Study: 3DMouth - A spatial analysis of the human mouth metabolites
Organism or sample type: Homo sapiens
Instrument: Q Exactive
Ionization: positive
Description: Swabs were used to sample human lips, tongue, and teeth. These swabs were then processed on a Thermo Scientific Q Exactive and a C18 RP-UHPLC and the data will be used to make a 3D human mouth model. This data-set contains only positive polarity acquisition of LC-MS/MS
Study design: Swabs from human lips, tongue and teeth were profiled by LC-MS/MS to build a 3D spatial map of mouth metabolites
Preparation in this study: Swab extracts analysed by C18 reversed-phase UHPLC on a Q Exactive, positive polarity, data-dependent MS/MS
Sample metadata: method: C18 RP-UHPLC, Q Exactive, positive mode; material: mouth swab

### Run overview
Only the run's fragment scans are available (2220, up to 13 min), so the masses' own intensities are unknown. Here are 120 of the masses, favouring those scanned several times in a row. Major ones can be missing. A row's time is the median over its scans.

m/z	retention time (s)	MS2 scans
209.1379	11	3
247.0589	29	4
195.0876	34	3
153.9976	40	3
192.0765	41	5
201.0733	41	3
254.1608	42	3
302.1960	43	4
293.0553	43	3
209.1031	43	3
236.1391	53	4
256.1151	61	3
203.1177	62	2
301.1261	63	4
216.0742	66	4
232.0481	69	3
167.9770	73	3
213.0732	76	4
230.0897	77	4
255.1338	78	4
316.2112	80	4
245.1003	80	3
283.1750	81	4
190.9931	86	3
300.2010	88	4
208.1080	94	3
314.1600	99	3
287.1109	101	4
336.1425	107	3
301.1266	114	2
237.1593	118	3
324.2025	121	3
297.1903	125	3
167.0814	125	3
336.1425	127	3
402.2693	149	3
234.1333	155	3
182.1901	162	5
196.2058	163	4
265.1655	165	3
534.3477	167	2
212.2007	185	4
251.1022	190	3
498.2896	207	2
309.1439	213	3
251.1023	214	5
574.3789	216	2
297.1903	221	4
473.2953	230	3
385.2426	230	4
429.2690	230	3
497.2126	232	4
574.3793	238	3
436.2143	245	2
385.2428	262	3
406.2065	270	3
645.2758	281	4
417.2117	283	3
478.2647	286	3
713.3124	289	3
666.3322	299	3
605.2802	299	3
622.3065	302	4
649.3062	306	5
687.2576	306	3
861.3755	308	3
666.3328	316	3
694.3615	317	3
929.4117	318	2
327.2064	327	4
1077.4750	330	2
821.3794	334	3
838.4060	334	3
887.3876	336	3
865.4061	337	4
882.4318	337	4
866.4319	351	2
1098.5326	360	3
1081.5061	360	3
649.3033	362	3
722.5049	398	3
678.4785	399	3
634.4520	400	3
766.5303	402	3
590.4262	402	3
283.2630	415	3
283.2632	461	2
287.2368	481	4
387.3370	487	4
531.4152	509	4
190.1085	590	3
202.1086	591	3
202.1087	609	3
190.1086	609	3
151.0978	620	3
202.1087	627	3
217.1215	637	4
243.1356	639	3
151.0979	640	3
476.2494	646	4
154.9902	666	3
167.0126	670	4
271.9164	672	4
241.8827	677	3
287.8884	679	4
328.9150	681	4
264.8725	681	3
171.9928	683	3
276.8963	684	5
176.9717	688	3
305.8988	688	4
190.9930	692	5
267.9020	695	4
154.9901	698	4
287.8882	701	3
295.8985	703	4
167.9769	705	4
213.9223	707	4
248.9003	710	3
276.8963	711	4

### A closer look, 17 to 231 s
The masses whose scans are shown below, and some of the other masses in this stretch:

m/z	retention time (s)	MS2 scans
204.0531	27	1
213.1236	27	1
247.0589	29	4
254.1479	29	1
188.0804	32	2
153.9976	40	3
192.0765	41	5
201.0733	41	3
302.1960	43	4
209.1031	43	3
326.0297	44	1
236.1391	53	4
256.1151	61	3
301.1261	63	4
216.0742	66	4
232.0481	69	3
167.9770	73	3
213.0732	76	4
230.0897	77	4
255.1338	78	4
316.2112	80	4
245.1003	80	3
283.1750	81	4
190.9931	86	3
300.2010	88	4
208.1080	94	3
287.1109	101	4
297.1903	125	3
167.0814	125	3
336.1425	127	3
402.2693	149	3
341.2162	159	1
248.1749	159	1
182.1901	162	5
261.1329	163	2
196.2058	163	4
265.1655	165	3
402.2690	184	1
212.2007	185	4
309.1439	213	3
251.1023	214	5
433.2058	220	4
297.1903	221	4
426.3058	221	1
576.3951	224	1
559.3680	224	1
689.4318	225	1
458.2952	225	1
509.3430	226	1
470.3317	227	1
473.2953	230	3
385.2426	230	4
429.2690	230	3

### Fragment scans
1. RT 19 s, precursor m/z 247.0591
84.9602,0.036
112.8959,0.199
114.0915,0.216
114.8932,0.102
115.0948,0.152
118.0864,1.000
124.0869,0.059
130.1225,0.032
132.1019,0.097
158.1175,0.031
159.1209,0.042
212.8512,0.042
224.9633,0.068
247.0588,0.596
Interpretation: Small ions: 124.0869 C6H10N3+, 118.0864 C5H12NO2+. No confident formula. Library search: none.

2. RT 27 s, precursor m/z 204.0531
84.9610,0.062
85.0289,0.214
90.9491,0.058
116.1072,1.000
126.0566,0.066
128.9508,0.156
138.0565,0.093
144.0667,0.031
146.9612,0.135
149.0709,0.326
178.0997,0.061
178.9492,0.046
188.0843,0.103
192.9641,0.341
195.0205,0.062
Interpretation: Tentative composition C8H11KN3O+. Another ion of the same compound would help confirm this. Much of the strong signal is not assigned to this ion.

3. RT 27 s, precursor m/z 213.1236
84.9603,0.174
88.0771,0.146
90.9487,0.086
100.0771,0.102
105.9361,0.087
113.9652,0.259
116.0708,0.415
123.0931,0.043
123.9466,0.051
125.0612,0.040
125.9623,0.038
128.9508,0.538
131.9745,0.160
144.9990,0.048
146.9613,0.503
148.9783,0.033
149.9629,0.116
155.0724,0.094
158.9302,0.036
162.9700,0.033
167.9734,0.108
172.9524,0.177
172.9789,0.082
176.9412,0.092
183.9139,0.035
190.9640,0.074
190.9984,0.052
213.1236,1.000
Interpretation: Ion formula C10H17N2O3+; adduct and structure open. Much of the strong signal is not assigned to this ion.

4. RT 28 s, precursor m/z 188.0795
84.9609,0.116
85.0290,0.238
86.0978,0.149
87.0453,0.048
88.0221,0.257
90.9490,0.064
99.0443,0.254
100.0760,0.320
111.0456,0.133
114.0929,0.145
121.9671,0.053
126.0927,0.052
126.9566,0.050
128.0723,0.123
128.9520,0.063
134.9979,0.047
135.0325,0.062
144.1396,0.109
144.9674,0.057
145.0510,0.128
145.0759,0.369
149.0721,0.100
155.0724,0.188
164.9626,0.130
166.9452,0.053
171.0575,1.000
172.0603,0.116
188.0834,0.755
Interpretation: Small ions: 114.0929 C6H12NO+, 111.0456 C6H7O2+. No confident formula. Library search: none.

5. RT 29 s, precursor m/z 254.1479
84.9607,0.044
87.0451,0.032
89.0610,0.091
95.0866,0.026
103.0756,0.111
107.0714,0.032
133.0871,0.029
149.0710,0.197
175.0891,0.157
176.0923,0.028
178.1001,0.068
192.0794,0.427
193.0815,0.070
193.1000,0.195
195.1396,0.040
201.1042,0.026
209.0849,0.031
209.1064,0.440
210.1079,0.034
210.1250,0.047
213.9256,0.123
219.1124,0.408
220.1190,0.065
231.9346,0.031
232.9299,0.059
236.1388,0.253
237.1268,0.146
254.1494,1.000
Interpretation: Neutral losses: H2O to 236.1388, H2O + NH3 to 219.1124. Small ions: 107.0714 C4H11O3+, 95.0866 C7H11+, 89.0610 C4H9O2+, 87.0451 C4H7O2+. No confident formula. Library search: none.

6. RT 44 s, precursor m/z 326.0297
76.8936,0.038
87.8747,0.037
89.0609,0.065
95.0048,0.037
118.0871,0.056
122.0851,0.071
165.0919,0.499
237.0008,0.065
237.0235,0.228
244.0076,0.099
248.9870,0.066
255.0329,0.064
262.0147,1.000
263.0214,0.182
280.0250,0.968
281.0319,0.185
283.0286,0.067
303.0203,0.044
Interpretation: Neutral losses: CH2O2 to 280.0250, CH2O2 + H2O to 262.0147. Small ions: 118.0871 C5H12NO2+, 89.0609 C4H9O2+. No confident formula. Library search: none.

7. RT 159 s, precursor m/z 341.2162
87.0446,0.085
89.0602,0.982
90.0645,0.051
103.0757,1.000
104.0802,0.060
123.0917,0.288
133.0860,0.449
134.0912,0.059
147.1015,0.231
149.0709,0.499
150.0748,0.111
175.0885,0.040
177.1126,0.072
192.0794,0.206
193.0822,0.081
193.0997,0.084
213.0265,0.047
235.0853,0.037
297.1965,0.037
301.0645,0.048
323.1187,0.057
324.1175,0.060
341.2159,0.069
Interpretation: Likely formula C15H32O8 ([M+H]+, ion C15H33O8+). (p = 0.80). Class: Organooxygen compounds.
Candidates for C15H32O8 [M+H]+, with the chance of each:
CC(O)COCCOCCOCCOCCOCCOCCO 0.08
OCCCOCCOCCOCCOCCOCCOCCO 0.05
COCCOCCOCCOCCOCCOCCOCCO 0.04
something else 0.83

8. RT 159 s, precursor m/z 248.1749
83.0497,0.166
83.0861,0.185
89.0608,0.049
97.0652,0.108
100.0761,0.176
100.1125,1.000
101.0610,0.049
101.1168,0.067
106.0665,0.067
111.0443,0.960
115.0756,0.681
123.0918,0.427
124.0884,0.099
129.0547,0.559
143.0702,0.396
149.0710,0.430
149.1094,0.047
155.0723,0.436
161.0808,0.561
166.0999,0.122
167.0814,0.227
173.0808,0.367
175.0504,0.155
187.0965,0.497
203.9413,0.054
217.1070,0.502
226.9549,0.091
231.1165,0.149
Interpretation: Tentative composition C14H22N3O+. A better scan would help confirm this. Much of the strong signal is not assigned to this ion.

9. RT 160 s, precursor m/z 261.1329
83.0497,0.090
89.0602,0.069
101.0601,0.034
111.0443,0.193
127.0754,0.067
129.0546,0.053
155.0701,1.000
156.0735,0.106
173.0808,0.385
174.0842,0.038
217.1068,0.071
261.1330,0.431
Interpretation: Tentative composition C12H21O6+. Possibly formed in the source. (p = 0.89)

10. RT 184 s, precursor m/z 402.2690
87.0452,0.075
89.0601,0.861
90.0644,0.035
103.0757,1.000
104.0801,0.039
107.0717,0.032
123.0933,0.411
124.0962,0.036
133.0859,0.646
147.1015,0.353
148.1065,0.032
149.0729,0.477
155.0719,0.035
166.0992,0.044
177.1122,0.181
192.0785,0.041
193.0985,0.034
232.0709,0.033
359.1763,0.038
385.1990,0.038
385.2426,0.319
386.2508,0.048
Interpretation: Neutral losses: NH3 to 385.2426. Likely COCCOCCOCCOCCOCCOCCOCCOCCO (C17H36O9, [M+NH4]+). (p = 0.74). Class: Organooxygen compounds.
Candidates for C17H36O9 [M+NH4]+, with the chance of each:
COCCOCCOCCOCCOCCOCCOCCOCCO 0.74
something else 0.26

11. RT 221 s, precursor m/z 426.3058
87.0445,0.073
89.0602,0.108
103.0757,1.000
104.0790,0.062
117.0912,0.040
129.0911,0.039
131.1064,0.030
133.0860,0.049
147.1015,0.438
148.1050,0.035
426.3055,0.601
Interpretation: Tentative composition C20H44NO8+. A better scan would help confirm this. (p = 0.88)

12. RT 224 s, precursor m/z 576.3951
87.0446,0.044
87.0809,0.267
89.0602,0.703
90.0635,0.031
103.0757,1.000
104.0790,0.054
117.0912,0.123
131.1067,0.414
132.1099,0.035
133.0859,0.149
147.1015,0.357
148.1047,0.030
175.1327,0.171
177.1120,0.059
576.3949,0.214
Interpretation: Likely formula C26H54O12 ([M+NH4]+, ion C26H58NO12+). (p = 0.72). Class: Organooxygen compounds.
Candidates for C26H54O12 [M+NH4]+, with the chance of each:
COCCOCCOCCOCCOCCOCCOCCOCCOCCOCCOCCOC(C)C 0.28
CCCOCCOCCOCCOCCOCCOCCOCCOCCOCCOCCOCCOC 0.10
CCOCCOCCOCCOCCOCCOCCOCCOCCOCCOCCOCCOCC 0.03
something else 0.59

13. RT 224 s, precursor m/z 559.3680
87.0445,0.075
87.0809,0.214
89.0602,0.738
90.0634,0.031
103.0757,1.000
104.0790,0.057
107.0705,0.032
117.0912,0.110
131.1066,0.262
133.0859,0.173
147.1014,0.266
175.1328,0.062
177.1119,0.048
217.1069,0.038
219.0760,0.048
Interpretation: Appears at about the same time as scan 12, and together they fit one molecule, C26H54O12, as [M+NH4]+ there and [M+H]+ here. The ion is then C26H55O12+.
Candidates for C26H54O12 [M+H]+, with the chance of each:
COCCOCCOCCOCCOCCOCCOCCOCCOCCOCCOCCOC(C)C 0.24
CCCOCCOCCOCCOCCOCCOCCOCCOCCOCCOCCOCCOC 0.16
something else 0.60

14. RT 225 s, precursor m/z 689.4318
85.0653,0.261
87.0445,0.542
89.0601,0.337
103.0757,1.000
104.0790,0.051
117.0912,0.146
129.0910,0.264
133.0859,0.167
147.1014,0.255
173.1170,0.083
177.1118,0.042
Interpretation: Tentative composition C32H65O15+. (p = 0.86)

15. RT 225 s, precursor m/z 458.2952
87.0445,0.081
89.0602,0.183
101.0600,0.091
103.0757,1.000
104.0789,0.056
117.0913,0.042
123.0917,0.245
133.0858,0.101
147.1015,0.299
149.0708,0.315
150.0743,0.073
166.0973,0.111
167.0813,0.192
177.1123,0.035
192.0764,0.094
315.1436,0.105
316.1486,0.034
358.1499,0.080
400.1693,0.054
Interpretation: Small ions: 123.0917 C7H11N2+, 89.0602 C4H9O2+, 87.0445 C4H7O2+. No confident formula. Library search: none.

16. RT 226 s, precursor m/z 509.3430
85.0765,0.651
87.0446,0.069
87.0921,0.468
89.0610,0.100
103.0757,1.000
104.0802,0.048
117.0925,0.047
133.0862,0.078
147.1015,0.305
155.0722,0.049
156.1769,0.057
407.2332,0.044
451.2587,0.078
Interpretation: Small ions: 89.0610 C4H9O2+, 87.0921 C4H11N2+, 87.0446 C4H7O2+, 85.0765 C4H9N2+. Tentative formulas, best first: C24H49N2O9+, score 0.15. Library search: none.

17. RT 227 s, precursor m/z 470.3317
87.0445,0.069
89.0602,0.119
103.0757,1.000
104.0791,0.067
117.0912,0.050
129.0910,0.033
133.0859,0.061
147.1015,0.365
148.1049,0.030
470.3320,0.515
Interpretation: Tentative composition C22H48NO9+. Another ion of the same compound would help confirm this. (p = 0.70)

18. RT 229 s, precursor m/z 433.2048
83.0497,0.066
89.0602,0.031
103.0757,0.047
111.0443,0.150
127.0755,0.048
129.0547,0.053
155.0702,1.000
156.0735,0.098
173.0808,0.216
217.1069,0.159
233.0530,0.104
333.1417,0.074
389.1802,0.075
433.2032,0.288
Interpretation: [M+H]+ of C20H32O10; best candidate, uncertain: 1,4,7,14,17,20-hexaoxacyclohexacosane-8,13,21,26-tetrone, O=C1CCCCC(=O)OCCOCCOC(=O)CCCCC(=O)OCCOCCO1. (p = 0.66). Class: Carboxylic acids and derivatives.
Candidates for C20H32O10 [M+H]+, with the chance of each:
1,4,7,14,17,20-hexaoxacyclohexacosane-8,13,21,26-tetrone, O=C1CCCCC(=O)OCCOCCOC(=O)CCCCC(=O)OCCOCCO1 0.66
something else 0.34

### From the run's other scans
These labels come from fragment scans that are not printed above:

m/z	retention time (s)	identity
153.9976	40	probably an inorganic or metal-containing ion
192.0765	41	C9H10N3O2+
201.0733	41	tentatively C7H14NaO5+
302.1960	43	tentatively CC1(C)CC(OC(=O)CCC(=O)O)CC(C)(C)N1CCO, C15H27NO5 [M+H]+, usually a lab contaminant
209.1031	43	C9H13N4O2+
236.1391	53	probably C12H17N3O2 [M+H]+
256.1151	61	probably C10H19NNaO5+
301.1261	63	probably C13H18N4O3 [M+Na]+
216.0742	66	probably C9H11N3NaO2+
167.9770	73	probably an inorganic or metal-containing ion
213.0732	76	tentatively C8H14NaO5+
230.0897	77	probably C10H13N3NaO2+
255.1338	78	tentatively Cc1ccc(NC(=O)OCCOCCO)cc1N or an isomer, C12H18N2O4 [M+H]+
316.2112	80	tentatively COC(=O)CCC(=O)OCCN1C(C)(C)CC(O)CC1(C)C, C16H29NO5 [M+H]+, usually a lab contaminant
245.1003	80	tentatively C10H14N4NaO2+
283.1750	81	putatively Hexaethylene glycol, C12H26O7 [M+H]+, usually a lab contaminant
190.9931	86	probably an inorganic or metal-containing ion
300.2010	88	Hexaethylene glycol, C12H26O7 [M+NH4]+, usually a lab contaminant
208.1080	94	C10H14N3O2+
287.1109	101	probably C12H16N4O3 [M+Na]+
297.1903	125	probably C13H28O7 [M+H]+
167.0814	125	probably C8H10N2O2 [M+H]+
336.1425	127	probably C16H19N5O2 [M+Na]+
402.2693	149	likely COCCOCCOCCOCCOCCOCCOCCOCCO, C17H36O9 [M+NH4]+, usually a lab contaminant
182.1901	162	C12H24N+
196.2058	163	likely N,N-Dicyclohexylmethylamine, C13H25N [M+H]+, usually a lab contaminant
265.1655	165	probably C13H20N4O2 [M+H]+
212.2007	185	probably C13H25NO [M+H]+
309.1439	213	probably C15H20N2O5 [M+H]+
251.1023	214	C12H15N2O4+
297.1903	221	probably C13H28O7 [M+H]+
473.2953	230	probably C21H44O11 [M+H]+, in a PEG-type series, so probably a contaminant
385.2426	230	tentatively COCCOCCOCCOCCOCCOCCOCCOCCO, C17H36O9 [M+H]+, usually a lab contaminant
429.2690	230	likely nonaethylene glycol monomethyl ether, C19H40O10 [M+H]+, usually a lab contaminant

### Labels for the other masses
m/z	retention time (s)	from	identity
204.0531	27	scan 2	tentatively C8H11KN3O+ (the spectrum may be mixed)
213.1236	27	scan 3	probably C10H17N2O3+ (the spectrum may be mixed)
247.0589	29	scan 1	unknown
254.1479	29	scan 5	unknown
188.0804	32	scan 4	unknown
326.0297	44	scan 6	unknown
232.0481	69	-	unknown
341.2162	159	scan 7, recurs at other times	probably C15H32O8 [M+H]+ (perhaps background, or a peak's tail)
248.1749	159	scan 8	tentatively C14H22N3O+ (the spectrum may be mixed)
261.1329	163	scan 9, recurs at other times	tentatively C12H21O6+ (perhaps background, or a peak's tail)
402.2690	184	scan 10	likely COCCOCCOCCOCCOCCOCCOCCOCCO, C17H36O9 [M+NH4]+, usually a lab contaminant
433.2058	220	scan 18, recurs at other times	tentatively 1,4,7,14,17,20-hexaoxacyclohexacosane-8,13,21,26-tetrone, C20H32O10 [M+H]+, usually a lab contaminant (perhaps background, or a peak's tail)
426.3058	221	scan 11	tentatively C20H44NO8+, in a PEG-type series, so probably a contaminant
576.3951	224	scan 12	probably C26H54O12 [M+NH4]+, in a PEG-type series, so probably a contaminant
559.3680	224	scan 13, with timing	probably [M+H]+ of the molecule that gives 576.3951 (C26H54O12), in a PEG-type series, so probably a contaminant
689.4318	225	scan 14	tentatively C32H65O15+, in a PEG-type series, so probably a contaminant
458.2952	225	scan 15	unknown
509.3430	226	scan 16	unknown
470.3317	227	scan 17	tentatively C22H48NO9+, in a PEG-type series, so probably a contaminant

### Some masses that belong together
- At 224 s, 2 masses probably come from one molecule, C26H54O12, in a PEG-type series, so probably a contaminant: 576.3951 [M+NH4]+ and 559.3680 [M+H]+.